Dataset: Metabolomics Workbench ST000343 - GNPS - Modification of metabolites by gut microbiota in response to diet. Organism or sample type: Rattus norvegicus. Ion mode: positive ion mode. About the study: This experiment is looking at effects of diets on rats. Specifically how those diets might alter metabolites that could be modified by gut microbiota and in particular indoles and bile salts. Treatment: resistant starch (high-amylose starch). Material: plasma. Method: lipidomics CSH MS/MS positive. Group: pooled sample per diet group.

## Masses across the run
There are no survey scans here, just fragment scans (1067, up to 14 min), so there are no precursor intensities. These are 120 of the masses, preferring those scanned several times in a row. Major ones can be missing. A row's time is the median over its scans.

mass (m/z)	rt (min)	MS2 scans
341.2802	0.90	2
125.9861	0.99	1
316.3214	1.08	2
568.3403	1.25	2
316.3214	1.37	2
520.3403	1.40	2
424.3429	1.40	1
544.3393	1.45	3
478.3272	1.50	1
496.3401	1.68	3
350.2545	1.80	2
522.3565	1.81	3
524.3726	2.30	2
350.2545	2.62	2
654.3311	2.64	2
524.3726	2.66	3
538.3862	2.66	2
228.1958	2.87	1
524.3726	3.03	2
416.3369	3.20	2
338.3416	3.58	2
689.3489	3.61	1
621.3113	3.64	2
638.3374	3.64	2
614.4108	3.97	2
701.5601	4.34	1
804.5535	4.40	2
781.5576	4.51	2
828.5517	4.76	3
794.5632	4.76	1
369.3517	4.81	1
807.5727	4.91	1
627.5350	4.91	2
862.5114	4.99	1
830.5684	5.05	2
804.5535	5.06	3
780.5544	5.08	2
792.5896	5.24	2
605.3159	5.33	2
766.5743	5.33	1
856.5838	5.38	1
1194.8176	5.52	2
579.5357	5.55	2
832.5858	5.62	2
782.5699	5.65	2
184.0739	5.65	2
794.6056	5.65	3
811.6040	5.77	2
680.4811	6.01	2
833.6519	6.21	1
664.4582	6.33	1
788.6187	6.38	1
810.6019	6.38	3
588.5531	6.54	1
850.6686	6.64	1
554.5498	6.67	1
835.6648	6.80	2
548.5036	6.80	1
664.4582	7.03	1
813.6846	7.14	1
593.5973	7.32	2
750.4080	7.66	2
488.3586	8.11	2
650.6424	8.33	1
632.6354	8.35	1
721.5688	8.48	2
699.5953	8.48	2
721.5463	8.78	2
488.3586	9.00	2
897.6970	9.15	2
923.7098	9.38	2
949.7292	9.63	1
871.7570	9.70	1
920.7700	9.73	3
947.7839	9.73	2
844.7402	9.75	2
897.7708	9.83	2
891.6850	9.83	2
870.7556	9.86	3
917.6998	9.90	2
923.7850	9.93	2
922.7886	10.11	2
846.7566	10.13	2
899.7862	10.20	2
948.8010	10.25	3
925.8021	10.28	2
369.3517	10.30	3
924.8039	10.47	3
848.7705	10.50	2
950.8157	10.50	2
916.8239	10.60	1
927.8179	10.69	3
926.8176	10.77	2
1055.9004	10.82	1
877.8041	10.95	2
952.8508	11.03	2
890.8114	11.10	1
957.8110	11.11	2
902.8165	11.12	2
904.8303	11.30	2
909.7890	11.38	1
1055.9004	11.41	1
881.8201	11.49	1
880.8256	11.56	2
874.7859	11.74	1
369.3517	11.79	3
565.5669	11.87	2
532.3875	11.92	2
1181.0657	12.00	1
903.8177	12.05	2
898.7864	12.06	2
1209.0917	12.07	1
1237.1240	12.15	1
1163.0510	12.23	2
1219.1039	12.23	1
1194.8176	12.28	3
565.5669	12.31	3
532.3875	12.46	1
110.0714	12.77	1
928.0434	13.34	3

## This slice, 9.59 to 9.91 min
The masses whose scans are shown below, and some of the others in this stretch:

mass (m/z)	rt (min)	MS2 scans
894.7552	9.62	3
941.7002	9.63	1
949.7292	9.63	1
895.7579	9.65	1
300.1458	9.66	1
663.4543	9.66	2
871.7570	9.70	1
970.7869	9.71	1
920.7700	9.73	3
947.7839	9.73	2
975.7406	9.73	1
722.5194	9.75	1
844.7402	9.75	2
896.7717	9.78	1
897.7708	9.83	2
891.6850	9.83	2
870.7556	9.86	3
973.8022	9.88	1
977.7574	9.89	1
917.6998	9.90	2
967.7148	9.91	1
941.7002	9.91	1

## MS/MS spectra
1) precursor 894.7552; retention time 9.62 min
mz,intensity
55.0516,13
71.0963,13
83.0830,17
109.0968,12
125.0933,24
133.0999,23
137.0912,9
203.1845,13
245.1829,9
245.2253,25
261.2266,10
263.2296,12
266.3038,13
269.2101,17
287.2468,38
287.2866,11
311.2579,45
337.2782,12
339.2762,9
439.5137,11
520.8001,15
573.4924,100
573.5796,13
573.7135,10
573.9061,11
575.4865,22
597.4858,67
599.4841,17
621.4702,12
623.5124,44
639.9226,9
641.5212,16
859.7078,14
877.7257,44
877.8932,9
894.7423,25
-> Ion formula C57H100NO6+; adduct and structure open. Class: Glycerolipids.
Assigned peaks: 894.7423 C57H100NO6+ (precursor); 877.7257 C57H97O6+ loss of NH3; 623.5124 C37H69NO6+•; 597.4858 C39H65O4+; 311.2579 C19H35O3+; 269.2101 C16H29O3+; 245.2253 C18H29+; 133.0999 C10H13+

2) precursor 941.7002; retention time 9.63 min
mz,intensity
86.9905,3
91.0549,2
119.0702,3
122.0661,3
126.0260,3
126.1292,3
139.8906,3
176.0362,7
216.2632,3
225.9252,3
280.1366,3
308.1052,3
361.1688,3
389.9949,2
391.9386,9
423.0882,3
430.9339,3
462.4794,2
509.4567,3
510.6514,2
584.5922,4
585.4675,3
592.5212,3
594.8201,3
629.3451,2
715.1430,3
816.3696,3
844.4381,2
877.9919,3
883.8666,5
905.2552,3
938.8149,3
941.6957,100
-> Ion formula C59H98KO6+; adduct and structure open. This ion alone may not settle the call.

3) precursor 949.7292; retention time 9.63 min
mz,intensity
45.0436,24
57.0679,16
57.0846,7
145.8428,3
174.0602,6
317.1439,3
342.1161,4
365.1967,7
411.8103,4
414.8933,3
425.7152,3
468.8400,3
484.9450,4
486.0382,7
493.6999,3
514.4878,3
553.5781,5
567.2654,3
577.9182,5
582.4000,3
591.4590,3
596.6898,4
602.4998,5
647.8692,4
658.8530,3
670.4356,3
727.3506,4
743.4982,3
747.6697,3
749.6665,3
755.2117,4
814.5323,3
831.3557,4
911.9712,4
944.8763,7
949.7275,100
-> Best ion formula, uncertain: C61H98NaO6+. This ion alone may not settle the call.

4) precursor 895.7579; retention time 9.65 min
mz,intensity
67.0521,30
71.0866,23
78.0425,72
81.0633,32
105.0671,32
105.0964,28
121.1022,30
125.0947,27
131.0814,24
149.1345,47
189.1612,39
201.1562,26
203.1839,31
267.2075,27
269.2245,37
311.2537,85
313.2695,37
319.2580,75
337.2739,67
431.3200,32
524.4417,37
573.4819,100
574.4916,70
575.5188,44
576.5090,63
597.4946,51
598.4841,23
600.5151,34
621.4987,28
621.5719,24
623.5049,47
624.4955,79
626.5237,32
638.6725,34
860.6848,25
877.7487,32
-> Best ion formula, uncertain: C57H100NO6+. The selected precursor is its M+1 isotope peak.

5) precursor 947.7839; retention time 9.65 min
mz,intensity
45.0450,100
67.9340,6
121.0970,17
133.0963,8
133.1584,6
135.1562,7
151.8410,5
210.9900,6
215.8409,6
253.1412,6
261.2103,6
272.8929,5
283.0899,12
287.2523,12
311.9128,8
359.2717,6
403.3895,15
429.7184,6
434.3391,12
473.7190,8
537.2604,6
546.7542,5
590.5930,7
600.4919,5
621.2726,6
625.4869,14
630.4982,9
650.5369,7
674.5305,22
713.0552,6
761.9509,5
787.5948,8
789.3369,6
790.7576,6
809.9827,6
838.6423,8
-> Low-mass fragments fit 133.0963 C5H13N2O2+, 121.0970 C4H13N2O2+.

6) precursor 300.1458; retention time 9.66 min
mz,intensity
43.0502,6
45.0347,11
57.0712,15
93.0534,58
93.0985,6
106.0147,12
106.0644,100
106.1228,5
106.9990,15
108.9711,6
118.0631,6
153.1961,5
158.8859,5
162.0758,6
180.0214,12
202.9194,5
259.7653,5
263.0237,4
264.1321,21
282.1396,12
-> Low-mass fragments fit 162.0758 C6H12NO4+, 106.0644 C7H8N+.

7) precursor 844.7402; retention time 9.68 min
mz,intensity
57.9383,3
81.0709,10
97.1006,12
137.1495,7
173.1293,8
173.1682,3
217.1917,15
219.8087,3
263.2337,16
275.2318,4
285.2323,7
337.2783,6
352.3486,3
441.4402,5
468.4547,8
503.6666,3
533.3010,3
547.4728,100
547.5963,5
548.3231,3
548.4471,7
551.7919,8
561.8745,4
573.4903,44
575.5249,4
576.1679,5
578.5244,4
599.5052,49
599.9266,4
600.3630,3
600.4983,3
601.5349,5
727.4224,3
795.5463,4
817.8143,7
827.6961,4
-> triacylglycerol; TG 50:4; C53H94O6; [M+NH4]+.
Assigned peaks: 468.4547 C33H58N+; 97.1006 C7H13+

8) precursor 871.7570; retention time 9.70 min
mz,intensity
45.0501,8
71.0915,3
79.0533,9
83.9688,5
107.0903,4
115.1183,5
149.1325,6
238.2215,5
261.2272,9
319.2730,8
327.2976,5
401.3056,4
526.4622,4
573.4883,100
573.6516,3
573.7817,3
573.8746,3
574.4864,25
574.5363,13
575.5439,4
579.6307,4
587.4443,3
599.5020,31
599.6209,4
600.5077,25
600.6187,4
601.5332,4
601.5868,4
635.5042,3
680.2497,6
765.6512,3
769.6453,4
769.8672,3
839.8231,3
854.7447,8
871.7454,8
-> Best ion formula, uncertain: C55H100NO6+.

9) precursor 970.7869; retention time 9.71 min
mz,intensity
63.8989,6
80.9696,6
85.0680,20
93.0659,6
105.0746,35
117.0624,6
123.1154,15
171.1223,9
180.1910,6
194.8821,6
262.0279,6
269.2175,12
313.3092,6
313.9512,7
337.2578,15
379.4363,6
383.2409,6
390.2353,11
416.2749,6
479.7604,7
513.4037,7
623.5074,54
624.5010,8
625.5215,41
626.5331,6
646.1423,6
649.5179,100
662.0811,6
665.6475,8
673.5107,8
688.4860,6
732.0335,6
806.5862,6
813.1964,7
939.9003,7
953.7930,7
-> Ion formula C63H104NO6+; adduct and structure open.
Assigned peaks: 649.5179 C43H69O4+; 626.5331 C37H72NO6+; 625.5215 C44H67NO+•; 383.2409 C21H35O6+; 337.2578 C17H37O6+; 313.3092 C20H41O2+

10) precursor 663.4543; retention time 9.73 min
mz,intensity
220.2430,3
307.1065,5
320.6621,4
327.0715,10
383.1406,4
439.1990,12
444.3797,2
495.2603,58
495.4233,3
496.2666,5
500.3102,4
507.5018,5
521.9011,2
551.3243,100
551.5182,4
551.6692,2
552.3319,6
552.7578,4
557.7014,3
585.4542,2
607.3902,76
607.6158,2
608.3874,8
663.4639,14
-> Ion formula C42H64O4P+; adduct and structure open.

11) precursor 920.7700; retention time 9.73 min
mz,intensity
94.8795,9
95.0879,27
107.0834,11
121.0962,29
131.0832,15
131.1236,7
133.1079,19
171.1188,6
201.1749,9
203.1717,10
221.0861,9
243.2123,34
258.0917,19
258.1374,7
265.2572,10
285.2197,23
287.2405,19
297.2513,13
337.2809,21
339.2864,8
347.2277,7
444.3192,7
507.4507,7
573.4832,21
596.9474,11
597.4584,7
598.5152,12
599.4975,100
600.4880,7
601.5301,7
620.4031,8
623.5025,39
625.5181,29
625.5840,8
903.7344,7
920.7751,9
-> [M+NH4]+ of TG 56:8, C59H98O6 (rule-based lipid annotation).
Assigned peaks: 920.7751 C59H102NO6+ (precursor); 625.5181 C41H69O4+; 623.5025 C41H67O4+; 601.5301 C43H69O+; 285.2197 C20H29O+

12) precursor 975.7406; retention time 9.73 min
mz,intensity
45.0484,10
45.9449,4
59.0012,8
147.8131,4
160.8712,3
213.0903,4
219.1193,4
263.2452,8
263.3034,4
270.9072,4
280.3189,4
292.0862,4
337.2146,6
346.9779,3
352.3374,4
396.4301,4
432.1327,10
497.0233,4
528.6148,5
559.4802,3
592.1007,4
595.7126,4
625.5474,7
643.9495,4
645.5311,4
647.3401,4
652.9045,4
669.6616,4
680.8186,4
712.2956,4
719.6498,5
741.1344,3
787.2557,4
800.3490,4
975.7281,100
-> Ion formula C63H100NaO6+; adduct and structure open. This ion alone may not settle the call.

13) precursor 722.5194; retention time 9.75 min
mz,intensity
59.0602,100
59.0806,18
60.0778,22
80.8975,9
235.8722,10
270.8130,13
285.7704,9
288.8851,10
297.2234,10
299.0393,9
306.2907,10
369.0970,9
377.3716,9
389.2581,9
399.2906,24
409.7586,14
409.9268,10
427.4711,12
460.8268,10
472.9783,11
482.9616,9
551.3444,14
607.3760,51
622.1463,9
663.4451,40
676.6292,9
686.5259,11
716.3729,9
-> Losses from the precursor: C3H9N to 663.4451. Low-mass fragments fit 59.0602 C2H7N2+.

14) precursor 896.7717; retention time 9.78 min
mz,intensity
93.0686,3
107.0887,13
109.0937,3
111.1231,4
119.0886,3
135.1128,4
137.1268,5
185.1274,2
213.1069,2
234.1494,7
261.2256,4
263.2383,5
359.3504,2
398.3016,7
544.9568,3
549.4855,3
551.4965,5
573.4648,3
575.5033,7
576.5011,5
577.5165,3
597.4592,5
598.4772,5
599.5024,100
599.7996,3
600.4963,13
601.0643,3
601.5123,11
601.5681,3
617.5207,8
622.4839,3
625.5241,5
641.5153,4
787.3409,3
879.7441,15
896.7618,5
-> Lipid: TG 54:6 (C57H98O6, [M+NH4]+).
Assigned peaks: 896.7618 C57H102NO6+ (precursor); 879.7441 C57H99O6+ loss of NH3; 600.4963 C38H66NO4+; 599.5024 C39H67O4+; 575.5033 C37H67O4+

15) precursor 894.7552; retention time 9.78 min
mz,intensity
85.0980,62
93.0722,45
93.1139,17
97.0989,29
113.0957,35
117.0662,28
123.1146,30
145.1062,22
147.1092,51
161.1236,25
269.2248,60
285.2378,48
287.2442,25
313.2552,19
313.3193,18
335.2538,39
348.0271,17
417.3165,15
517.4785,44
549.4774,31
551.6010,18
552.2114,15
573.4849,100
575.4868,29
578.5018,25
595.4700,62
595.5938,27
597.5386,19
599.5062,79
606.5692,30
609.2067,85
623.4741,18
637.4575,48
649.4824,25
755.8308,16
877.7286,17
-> Ion formula C57H100NO6+; adduct and structure open.

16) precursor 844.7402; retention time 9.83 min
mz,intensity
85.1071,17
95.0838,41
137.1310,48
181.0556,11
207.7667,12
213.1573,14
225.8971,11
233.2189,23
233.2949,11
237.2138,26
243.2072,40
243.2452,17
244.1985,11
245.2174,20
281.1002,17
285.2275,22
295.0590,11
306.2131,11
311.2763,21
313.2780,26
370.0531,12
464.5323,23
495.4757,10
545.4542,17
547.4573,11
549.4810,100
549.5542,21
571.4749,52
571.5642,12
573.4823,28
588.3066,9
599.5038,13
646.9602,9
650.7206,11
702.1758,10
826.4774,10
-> Ion formula C53H98NO6+; adduct and structure open. Some main peaks are unassigned, so the spectrum may be mixed.

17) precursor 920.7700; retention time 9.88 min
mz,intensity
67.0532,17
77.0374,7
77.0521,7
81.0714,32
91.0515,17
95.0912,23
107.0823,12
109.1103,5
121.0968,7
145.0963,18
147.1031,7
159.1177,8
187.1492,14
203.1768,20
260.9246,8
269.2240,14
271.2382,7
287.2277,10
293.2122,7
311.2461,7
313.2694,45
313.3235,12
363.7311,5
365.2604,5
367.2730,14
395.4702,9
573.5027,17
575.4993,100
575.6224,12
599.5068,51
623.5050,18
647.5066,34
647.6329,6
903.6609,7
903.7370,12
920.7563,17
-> Ion formula C59H102NO6+; adduct and structure open.

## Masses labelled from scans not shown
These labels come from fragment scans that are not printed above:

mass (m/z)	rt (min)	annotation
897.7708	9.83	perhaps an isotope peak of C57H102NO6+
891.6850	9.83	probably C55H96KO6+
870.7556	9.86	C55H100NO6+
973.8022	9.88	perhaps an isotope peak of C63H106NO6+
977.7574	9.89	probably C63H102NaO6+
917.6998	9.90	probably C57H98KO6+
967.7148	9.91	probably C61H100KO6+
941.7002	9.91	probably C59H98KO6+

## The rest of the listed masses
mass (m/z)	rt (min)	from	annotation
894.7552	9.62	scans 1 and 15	C57H100NO6+
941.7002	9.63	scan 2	probably C59H98KO6+
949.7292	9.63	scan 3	tentatively C61H98NaO6+
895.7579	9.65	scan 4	perhaps an isotope peak of C57H100NO6+
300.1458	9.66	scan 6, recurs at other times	not assigned (perhaps background, or a peak's tail)
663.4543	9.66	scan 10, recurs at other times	probably C42H64O4P+ (perhaps background, or a peak's tail)
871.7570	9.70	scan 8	perhaps an isotope peak of C55H100NO6+
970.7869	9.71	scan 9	C63H104NO6+
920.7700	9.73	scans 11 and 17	TG 56:8, C59H98O6 [M+NH4]+
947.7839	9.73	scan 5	not assigned
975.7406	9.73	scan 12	probably C63H100NaO6+
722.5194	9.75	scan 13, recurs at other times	not assigned (perhaps background, or a peak's tail)
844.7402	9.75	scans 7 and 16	TG 50:4, C53H94O6 [M+NH4]+
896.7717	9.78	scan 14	TG 54:6, C57H98O6 [M+NH4]+